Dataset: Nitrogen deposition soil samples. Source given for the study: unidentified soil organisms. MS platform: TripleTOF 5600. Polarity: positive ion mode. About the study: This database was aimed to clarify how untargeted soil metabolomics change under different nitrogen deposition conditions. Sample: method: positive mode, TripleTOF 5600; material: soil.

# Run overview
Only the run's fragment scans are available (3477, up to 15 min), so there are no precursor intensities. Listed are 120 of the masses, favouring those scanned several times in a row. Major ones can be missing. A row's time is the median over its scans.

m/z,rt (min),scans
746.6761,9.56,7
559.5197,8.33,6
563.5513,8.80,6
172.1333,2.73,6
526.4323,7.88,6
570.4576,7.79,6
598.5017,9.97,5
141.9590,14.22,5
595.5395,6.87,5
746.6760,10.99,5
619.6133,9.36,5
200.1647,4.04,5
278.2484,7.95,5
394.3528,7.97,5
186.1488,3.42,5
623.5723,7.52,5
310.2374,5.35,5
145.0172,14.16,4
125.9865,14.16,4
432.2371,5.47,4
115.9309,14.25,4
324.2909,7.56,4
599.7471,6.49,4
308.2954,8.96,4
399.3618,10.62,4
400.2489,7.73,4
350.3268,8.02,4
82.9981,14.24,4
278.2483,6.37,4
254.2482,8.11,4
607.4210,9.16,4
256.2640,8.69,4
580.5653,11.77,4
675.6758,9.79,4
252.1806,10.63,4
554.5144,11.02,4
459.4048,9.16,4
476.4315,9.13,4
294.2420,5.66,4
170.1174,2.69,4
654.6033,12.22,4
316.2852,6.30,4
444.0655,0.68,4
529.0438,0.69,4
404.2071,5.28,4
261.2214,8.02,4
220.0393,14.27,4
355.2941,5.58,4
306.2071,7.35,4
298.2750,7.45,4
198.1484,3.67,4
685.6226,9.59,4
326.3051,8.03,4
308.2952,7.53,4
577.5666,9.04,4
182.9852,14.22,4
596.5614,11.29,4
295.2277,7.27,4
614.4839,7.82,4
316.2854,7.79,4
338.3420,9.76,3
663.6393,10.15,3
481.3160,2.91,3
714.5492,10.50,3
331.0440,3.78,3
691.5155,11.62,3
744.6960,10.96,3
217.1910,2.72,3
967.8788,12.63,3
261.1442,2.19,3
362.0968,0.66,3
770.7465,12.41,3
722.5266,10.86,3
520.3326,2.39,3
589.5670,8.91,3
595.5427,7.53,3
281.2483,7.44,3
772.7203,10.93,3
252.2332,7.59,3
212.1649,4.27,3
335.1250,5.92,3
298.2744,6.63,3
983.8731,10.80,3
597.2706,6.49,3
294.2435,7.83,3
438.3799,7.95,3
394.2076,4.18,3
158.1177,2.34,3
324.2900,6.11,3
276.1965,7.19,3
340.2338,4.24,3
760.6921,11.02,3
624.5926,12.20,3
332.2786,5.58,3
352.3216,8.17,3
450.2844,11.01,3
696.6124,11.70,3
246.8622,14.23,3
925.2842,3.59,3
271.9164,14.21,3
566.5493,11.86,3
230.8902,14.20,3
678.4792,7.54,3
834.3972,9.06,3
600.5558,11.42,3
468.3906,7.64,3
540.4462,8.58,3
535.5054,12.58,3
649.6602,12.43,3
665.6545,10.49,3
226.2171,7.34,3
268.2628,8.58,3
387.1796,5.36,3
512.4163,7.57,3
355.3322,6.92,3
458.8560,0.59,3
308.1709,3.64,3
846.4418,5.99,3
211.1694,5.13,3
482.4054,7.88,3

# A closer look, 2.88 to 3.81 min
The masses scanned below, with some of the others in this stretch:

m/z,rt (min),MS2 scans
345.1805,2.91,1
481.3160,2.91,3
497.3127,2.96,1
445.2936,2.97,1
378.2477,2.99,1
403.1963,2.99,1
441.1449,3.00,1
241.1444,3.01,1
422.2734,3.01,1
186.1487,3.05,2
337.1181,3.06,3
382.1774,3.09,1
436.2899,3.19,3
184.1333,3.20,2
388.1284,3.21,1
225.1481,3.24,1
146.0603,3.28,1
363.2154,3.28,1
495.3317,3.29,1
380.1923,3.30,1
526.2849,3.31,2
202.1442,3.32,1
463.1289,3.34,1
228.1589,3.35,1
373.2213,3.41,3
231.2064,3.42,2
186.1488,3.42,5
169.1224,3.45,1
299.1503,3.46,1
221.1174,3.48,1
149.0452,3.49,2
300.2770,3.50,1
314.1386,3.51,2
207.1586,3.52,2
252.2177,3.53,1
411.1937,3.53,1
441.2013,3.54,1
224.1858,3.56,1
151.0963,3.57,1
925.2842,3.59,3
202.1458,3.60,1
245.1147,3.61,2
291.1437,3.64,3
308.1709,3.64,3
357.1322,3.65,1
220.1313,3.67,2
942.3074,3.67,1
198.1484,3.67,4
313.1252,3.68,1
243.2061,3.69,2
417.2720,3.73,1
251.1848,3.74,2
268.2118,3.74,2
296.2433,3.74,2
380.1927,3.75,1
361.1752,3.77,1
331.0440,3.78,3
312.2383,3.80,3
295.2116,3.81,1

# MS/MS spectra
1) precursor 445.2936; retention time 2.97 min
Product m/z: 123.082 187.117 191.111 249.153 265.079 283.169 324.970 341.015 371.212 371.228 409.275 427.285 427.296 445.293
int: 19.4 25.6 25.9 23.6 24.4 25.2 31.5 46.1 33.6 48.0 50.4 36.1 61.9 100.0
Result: Precursor loses H2O to 427.285, 2 H2O to 409.275. No formula scored well. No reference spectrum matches.

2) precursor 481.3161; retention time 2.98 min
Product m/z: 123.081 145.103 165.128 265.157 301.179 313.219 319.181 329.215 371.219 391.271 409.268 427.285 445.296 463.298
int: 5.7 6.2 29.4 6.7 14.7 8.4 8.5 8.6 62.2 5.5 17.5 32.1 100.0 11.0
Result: [M+H]+ of C27H44O7, probably Ecdysterone, CC(C)(O)CCC(O)C(C)(O)C1CCC2(O)C3=CC(=O)C4CC(O)C(O)CC4(C)C3CCC12C. (p = 0.74). Class: Steroids and steroid derivatives.
Assigned peaks: 123.081 = C8H11O+; 165.128 = C11H17O+; 391.271 = C20H39O7+ (loss of C7H6); 427.285 = C27H39O4+ (loss of 3 H2O); 445.296 = C27H41O5+ (loss of 2 H2O)
Structure candidates for C27H44O7 [M+H]+, most likely first: Ecdysterone, CC(C)(O)CCC(O)C(C)(O)C1CCC2(O)C3=CC(=O)C4CC(O)C(O)CC4(C)C3CCC12C (0.74); CC(C)(O)CCC(O)C(C)(O)C1CCC(=O)C23CC(=O)C4CC(O)C(O)CC4(C)C2CCC13C (0.03); none of these (0.23)

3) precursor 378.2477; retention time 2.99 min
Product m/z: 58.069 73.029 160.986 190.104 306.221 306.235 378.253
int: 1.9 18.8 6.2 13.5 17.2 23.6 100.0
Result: Best ion formula, uncertain: C18H36NO7+. This scan alone may not settle the call.

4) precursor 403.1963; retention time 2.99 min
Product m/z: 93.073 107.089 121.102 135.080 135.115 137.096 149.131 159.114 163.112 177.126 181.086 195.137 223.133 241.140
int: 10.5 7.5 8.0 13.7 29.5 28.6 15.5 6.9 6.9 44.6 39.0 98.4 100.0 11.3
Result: C19H31O9+; most likely C19H30O9 as [M+H]+. No structure assigned. (p = 0.97). Class: Fatty Acyls.
Assigned peaks: 121.102 = C9H13+; 135.080 = C9H11O+; 137.096 = C9H13O+; 149.131 = C11H17+; 163.112 = C11H15O+; 177.126 = C12H17O+; 181.086 = C10H13O3+; 195.137 = C12H19O2+; 223.133 = C13H19O3+

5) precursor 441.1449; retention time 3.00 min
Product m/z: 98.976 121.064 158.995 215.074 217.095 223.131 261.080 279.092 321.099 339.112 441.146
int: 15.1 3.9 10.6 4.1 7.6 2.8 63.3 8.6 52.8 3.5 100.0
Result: Precursor loses C6H10O5 to 279.092, C6H12O6 to 261.080. Tentative formulas, best first: C18H25N4O7S+, score 0.13. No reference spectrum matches.

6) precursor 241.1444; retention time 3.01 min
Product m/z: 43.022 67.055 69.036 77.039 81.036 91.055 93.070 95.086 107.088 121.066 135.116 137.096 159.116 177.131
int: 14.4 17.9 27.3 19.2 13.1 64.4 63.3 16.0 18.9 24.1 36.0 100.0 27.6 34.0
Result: C13H21O4+; most likely C13H20O4 as [M+H]+. No structure assigned. (p = 0.72).
Assigned peaks: 67.055 = C5H7+; 77.039 = C6H5+; 91.055 = C7H7+; 93.070 = C7H9+; 95.086 = C7H11+; 121.066 = C8H9O+; 135.116 = C10H15+; 137.096 = C9H13O+; 159.116 = C12H15+

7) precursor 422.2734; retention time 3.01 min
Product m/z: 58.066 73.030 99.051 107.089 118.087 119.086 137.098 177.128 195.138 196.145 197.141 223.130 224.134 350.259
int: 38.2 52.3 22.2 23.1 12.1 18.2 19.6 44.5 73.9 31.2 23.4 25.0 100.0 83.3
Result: By mass alone: 119.086 C9H11+, 118.087 C5H12NO2+, 73.030 C3H5O2+, 58.066 C3H8N+. No formula scored well. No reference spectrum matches.

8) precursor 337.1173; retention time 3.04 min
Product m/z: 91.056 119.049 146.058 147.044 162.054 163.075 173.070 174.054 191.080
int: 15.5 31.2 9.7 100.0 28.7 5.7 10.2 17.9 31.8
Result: Ion formula C19H17N2O4+; adduct and structure open. (p = 0.98).
Assigned peaks: 91.056 = C7H7+; 119.049 = C8H7O+; 147.044 = C9H7O2+; 162.054 = C9H8NO2+; 163.075 = C10H11O2+; 173.070 = C10H9N2O+; 174.054 = C10H8NO2+; 191.080 = C10H11N2O2+

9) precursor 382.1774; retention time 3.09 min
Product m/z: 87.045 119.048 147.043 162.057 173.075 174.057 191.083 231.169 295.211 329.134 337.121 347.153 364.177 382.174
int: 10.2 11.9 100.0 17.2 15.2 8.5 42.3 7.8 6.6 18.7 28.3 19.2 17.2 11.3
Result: Best ion formula, uncertain: C21H24N3O4+. (p = 0.57).
Assigned peaks: 87.045 = C4H7O2+; 162.057 = C9H8NO2+; 174.057 = C10H8NO2+; 191.083 = C10H11N2O2+; 337.121 = C19H17N2O4+ (loss of C2H7N); 382.174 = precursor

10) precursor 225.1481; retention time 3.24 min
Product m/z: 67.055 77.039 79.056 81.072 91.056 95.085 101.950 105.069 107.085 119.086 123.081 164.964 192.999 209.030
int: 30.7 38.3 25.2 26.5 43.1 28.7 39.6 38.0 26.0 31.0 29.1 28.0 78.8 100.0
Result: Ion formula C13H21O3+; adduct and structure open. (p = 0.93).
Assigned peaks: 67.055 = C5H7+; 77.039 = C6H5+; 91.056 = C7H7+; 95.085 = C7H11+; 105.069 = C8H9+; 107.085 = C8H11+; 119.086 = C9H11+; 123.081 = C8H11O+

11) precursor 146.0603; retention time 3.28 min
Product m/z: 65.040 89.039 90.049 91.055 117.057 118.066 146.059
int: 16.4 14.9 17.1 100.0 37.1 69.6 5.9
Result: Ion formula C9H8NO+; adduct and structure open. (p = 1.00).
Assigned peaks: 89.039 = C7H5+ (loss of C2H3NO); 91.055 = C7H7+ (loss of C2HNO); 118.066 = C8H8N+ (loss of CO); 146.059 = precursor

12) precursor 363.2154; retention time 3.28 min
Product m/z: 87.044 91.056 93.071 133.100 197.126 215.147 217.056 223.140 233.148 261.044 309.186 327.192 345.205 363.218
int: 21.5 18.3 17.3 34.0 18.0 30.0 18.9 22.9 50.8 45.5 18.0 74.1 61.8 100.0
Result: Best ion formula, uncertain: C21H31O5+. Much of the strong signal is not assigned to this ion.

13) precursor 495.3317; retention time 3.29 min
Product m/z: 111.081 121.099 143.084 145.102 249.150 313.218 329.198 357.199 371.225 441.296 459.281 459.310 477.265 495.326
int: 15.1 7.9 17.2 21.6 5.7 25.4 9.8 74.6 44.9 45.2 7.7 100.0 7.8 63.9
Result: Precursor loses 2 H2O to 459.310. By mass alone: 145.102 C11H13+. No formula scored well. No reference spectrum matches.

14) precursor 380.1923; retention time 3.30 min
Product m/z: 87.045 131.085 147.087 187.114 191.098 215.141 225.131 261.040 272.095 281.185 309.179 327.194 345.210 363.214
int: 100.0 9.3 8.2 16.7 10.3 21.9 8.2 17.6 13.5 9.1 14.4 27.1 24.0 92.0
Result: By mass alone: 87.045 C4H7O2+. No formula scored well. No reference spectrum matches.

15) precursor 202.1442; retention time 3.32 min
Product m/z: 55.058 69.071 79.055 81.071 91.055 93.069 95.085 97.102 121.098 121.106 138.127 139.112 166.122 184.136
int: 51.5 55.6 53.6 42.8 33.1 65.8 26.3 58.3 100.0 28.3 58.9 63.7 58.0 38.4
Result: By mass alone: 97.102 C7H13+, 81.071 C6H9+, 69.071 C5H9+. No formula scored well. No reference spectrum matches.

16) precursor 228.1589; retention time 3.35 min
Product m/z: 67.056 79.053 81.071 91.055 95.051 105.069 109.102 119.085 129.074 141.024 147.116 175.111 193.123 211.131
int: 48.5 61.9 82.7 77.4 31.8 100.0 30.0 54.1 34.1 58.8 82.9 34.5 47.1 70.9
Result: Ion formula C12H22NO3+; adduct and structure open. (p = 1.00).
Assigned peaks: 67.056 = C5H7+; 79.053 = C6H7+; 81.071 = C6H9+; 91.055 = C7H7+; 105.069 = C8H9+; 109.102 = C8H13+; 119.085 = C9H11+; 147.116 = C11H15+; 175.111 = C12H15O+ (loss of 2 H2O + NH3); 193.123 = C12H17O2+ (loss of H2O + NH3)

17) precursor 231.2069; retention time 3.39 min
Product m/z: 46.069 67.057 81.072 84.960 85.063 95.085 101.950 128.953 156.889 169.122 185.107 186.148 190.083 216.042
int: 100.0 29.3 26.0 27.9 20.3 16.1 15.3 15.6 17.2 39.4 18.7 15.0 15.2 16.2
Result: Precursor loses C2H7N to 186.148. No formula scored well. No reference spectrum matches.

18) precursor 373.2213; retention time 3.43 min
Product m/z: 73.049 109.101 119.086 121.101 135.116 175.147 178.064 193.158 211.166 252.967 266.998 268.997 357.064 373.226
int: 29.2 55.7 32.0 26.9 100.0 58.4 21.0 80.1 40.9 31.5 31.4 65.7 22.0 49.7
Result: C19H33O7+; most likely C19H32O7 as [M+H]+. No structure assigned. (p = 0.83).
Assigned peaks: 109.101 = C8H13+; 119.086 = C9H11+; 121.101 = C9H13+; 135.116 = C10H15+; 175.147 = C13H19+; 193.158 = C13H21O+; 373.226 = precursor

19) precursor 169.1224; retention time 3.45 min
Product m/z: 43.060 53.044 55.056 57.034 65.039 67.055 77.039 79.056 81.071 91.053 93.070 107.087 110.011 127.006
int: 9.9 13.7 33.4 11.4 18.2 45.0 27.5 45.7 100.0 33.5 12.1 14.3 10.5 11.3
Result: Ion formula C10H17O2+; adduct and structure open. (p = 1.00).
Assigned peaks: 57.034 = C3H5O+; 65.039 = C5H5+; 67.055 = C5H7+; 77.039 = C6H5+; 79.056 = C6H7+ (loss of C4H10O2); 81.071 = C6H9+ (loss of C4H8O2); 91.053 = C7H7+; 93.070 = C7H9+ (loss of C3H8O2)

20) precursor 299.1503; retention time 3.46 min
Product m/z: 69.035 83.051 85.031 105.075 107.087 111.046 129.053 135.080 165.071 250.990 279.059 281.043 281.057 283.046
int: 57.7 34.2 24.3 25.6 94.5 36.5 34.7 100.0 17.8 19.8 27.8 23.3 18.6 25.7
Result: C15H23O6+; most likely C15H22O6 as [M+H]+. No structure assigned. This scan alone may not settle the call. (p = 0.82).
Assigned peaks: 69.035 = C4H5O+; 83.051 = C5H7O+; 107.087 = C8H11+; 111.046 = C6H7O2+; 135.080 = C9H11O+; 165.071 = C13H9+

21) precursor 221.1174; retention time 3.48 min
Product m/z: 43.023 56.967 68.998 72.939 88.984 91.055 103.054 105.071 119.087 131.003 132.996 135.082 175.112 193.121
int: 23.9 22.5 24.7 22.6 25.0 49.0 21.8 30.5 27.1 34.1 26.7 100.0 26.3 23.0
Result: Ion formula C13H17O3+; adduct and structure open. (p = 0.98).
Assigned peaks: 68.998 = C3HO2+; 91.055 = C7H7+; 103.054 = C8H7+; 105.071 = C8H9+; 119.087 = C9H11+; 135.082 = C9H11O+ (loss of C4H6O2); 175.112 = C12H15O+ (loss of CH2O2); 193.121 = C12H17O2+ (loss of CO)

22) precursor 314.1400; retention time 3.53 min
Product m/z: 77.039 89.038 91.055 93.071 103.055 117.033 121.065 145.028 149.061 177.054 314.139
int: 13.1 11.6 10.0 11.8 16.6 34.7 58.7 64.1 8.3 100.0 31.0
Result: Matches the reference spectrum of feruloyltyramine. Formula C18H19NO4, ion [M+H]+, structure COc1cc(C=CC(=O)NCCc2ccc(O)cc2)ccc1O. Isomers are not excluded. (Benzenoids > Phenols).
Assigned peaks: 77.039 = C6H5+ phenyl; 89.038 = C7H5+; 91.055 = C7H7+ benzyl/tropylium; 93.071 = C7H9+; 103.055 = C8H7+; 117.033 = C8H5O+; 121.065 = C8H9O+ (*CCc1ccc(O)cc1); 145.028 = C9H5O2+; 149.061 = C9H9O2+ (*C=Cc1ccc(O)c(OC)c1); 177.054 = C10H9O3+ feruloyl acylium; 314.139 = precursor

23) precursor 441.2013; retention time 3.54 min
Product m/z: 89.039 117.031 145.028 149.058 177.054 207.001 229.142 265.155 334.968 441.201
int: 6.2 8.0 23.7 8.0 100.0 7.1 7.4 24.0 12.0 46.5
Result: [M+H]+ of C24H28N2O6. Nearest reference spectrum Diferuloyl putrescine, COc1cc(C=CC(=O)NCCCCNC(=O)C=Cc2ccc(O)c(OC)c2)ccc1O; the fit is partial, so an isomer is as likely. Class: Benzenoids > Phenols.
Assigned peaks: 117.031 = C3H5N2O3+; 145.028 = C9H5O2+; 177.054 = C10H9O3+; 265.155 = C14H21N2O3+; 441.201 = precursor

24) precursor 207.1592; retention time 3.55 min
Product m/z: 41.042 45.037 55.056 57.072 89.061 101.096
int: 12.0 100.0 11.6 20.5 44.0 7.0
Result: Neutral formula C10H22O4 ([M+H]+); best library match Triethylene glycol monobutyl ether, SMILES CCCCOCCOCCOCCO. (Organooxygen compounds).
Assigned peaks: 55.056 = C4H7+; 89.061 = C4H9O2+ (*CCOCCO); 101.096 = C6H13O+ (*CCOCCCC)

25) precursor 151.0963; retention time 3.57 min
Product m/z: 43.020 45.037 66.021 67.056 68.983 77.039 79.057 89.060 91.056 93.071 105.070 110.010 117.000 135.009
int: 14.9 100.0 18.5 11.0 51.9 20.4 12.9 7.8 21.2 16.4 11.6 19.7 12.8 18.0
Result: Ion formula C6H15O4+; adduct and structure open. Possibly formed in the source. Much of the strong signal is not assigned to this ion.

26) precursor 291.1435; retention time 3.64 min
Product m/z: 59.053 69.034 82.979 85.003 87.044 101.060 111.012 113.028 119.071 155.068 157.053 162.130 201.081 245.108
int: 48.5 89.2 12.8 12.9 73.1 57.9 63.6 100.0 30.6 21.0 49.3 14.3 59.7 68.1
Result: Ion formula C13H23O7+; adduct and structure open. Much of the strong signal is not assigned to this ion.

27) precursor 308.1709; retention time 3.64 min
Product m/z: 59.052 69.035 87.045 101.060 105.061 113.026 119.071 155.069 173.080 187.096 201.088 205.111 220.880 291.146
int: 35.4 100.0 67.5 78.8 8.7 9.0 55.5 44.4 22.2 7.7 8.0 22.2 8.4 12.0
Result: Ion formula C13H26NO7+; adduct and structure open. (p = 1.00). Class: Carboxylic acids and derivatives.
Assigned peaks: 69.035 = C4H5O+; 87.045 = C4H7O2+; 101.060 = C5H9O2+; 119.071 = C5H11O3+; 155.069 = C8H11O3+; 173.080 = C8H13O4+; 187.096 = C9H15O4+; 291.146 = C13H23O7+ (loss of NH3)

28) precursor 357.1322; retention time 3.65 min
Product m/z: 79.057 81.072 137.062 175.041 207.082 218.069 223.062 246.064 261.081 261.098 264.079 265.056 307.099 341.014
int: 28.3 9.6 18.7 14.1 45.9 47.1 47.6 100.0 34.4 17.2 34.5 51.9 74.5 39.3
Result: Best ion formula, uncertain: C20H21O6+. This scan alone may not settle the call.

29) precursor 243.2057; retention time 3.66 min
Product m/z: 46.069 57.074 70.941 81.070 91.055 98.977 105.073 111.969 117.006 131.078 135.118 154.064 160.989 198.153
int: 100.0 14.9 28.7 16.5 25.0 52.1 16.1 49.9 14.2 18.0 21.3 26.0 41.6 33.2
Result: No formula scored well. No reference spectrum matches.

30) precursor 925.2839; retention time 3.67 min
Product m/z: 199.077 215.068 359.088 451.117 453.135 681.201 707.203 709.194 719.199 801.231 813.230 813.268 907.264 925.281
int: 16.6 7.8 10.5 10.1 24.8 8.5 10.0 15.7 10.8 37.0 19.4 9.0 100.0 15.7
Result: Ion formula C56H45O13+; adduct and structure open. (p = 0.98). Class: 2-arylbenzofuran flavonoids.
Assigned peaks: 199.077 = C13H11O2+; 453.135 = C28H21O6+; 707.203 = C47H31O7+; 709.194 = C39H33O13+; 719.199 = C44H31O10+; 801.231 = C49H37O11+; 813.230 = C50H37O11+; 813.268 = C51H41O10+; 925.281 = precursor

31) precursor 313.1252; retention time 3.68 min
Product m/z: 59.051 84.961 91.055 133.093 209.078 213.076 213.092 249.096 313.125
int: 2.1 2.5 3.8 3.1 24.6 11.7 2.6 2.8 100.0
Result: C13H22NaO7+; most likely C13H22O7 as [M+Na]+. No structure assigned. (p = 0.86).
Assigned peaks: 59.051 = C3H7O+; 91.055 = C7H7+; 209.078 = C9H14NaO4+; 313.125 = precursor
Structure candidates for C13H22O7 [M+Na]+, most likely first: COC(=O)CC(C)OC(=O)CC(C)OC(=O)CC(C)O (0.24); none of these (0.76)

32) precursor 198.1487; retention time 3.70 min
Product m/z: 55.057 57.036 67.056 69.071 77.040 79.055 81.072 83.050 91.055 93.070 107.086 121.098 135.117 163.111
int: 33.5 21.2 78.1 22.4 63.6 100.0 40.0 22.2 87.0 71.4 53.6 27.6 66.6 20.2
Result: Ion formula C11H20NO2+; adduct and structure open. (p = 1.00).
Assigned peaks: 69.071 = C5H9+; 77.040 = C6H5+; 79.055 = C6H7+; 83.050 = C5H7O+; 91.055 = C7H7+; 93.070 = C7H9+; 107.086 = C8H11+ (loss of C3H9NO2); 135.117 = C10H15+ (loss of CH5NO2); 163.111 = C11H15O+ (loss of H2O + NH3)

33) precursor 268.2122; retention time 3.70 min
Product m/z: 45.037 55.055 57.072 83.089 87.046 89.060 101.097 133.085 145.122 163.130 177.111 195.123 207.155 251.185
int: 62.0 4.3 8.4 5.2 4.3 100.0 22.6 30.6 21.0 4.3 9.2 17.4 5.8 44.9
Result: [M+NH4]+ of C12H26O5, probably Tetraethyleneglycol monobutyl ether, CCCCOCCOCCOCCOCCO. (p = 0.88).
Assigned peaks: 55.055 = C4H7+; 89.060 = C4H9O2+ (*CCOCCO); 101.097 = C6H13O+ (*CCOCCCC); 133.085 = C6H13O3+ (*CCOCCOCCO); 145.122 = C8H17O2+ (*CCOCCOCCCC); 195.123 = C8H19O5+ (*OCCOCCOCCOCCO); 251.185 = C12H27O5+ (loss of NH3)
Structure candidates for C12H26O5 [M+NH4]+, most likely first: Tetraethyleneglycol monobutyl ether, CCCCOCCOCCOCCOCCO (0.88); none of these (0.12)

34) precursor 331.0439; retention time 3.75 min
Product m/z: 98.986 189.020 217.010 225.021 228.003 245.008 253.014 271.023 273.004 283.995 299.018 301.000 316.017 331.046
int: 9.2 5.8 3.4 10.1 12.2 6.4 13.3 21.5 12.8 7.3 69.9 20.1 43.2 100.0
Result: Tentatively 3,4'-Di-O-methylellagic acid, COc1cc2c(=O)oc3c(OC)c(O)cc4c(=O)oc(c1O)c2c34 or a related isomer (C16H10O8, [M+H]+). (p = 0.50)

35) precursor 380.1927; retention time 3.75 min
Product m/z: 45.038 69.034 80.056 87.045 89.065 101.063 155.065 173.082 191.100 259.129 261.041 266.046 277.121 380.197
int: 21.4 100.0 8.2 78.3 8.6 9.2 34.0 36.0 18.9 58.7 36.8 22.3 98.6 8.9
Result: Ion formula C16H30NO9+; adduct and structure open. This scan alone may not settle the call.

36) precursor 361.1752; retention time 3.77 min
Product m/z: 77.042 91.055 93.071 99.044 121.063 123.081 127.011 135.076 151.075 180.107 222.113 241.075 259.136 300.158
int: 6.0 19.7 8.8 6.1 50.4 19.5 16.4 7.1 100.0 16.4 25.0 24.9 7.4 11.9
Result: By mass alone: 93.071 C7H9+, 91.055 C7H7+. No formula scored well. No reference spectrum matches.

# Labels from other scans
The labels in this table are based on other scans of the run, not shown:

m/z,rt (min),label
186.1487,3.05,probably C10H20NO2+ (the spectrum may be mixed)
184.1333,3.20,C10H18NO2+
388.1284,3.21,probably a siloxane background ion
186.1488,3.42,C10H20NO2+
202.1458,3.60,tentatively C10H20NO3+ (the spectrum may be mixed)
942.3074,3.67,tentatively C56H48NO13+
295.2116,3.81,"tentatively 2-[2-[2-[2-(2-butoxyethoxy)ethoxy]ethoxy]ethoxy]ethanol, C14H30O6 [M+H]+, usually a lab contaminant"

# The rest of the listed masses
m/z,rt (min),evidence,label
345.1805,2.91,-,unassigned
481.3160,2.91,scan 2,"likely Ecdysterone, C27H44O7 [M+H]+"
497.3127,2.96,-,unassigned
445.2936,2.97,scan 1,unassigned
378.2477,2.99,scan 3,tentatively C18H36NO7+
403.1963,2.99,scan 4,probably C19H30O9 [M+H]+
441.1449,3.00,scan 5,unassigned
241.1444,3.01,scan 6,probably C13H20O4 [M+H]+
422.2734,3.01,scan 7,unassigned
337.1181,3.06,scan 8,C19H17N2O4+
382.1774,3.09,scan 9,tentatively C21H24N3O4+
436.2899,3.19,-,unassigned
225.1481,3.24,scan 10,C13H21O3+
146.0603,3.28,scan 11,C9H8NO+
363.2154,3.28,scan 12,tentatively C21H31O5+ (the spectrum may be mixed)
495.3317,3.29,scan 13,unassigned
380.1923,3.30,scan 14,unassigned
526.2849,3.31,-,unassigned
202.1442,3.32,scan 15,unassigned
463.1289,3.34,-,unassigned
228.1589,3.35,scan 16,C12H22NO3+
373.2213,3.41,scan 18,probably C19H32O7 [M+H]+
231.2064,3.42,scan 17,unassigned
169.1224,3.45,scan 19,C10H17O2+
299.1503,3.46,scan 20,probably C15H22O6 [M+H]+
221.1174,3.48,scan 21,C13H17O3+
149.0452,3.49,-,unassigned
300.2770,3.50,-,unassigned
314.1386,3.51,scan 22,"putatively feruloyltyramine, C18H19NO4 [M+H]+"
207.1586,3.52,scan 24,"putatively Triethylene glycol monobutyl ether, C10H22O4 [M+H]+, usually a lab contaminant"
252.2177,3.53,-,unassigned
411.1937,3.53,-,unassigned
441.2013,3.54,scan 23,"tentatively Diferuloyl putrescine or an isomer, C24H28N2O6 [M+H]+"
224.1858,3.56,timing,"probably [M+NH4]+ of the molecule that gives 207.1586 (putatively Triethylene glycol monobutyl ether), usually a lab contaminant"
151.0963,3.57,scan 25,probably C6H15O4+ (the spectrum may be mixed)
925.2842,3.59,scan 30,C56H45O13+
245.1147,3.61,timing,"probably [M+K]+ of the molecule that gives 207.1586 (putatively Triethylene glycol monobutyl ether), usually a lab contaminant"
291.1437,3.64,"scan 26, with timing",probably [M+H]+ of the molecule that gives 313.1252 (C13H22O7)
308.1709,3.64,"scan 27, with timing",probably [M+NH4]+ of the molecule that gives 313.1252 (C13H22O7)
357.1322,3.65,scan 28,tentatively C20H21O6+
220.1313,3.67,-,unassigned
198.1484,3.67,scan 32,C11H20NO2+
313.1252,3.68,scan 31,probably C13H22O7 [M+Na]+
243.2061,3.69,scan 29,unassigned
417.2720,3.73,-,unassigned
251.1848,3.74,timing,"probably [M+H]+ of the molecule that gives 268.2118 (likely Tetraethyleneglycol monobutyl ether), usually a lab contaminant"
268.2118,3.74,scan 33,"likely Tetraethyleneglycol monobutyl ether, C12H26O5 [M+NH4]+, usually a lab contaminant"
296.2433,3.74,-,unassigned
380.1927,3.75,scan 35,probably C16H30NO9+
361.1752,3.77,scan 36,unassigned
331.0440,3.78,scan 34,"tentatively 3,4'-Di-O-methylellagic acid or an isomer, C16H10O8 [M+H]+"
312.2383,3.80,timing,"probably [M+NH4]+ of the molecule that gives 295.2116 (C14H30O6), usually a lab contaminant"

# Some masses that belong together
- At 3.52 min, 3 masses probably come from one molecule, putatively Triethylene glycol monobutyl ether (C10H22O4), usually a lab contaminant: 207.1586 [M+H]+, 224.1858 [M+NH4]+ and 245.1147 [M+K]+.
- At 3.68 min, 3 masses probably come from one molecule, C13H22O7: 313.1252 [M+Na]+, 291.1437 [M+H]+ and 308.1709 [M+NH4]+.
- At 3.74 min, 2 masses probably come from one molecule, likely Tetraethyleneglycol monobutyl ether (C12H26O5), usually a lab contaminant: 268.2118 [M+NH4]+ and 251.1848 [M+H]+.
- At 3.81 min, 2 masses probably come from one molecule, tentatively 2-[2-[2-[2-(2-butoxyethoxy)ethoxy]ethoxy]ethoxy]ethanol (C14H30O6), usually a lab contaminant: 295.2116 [M+H]+ and 312.2383 [M+NH4]+.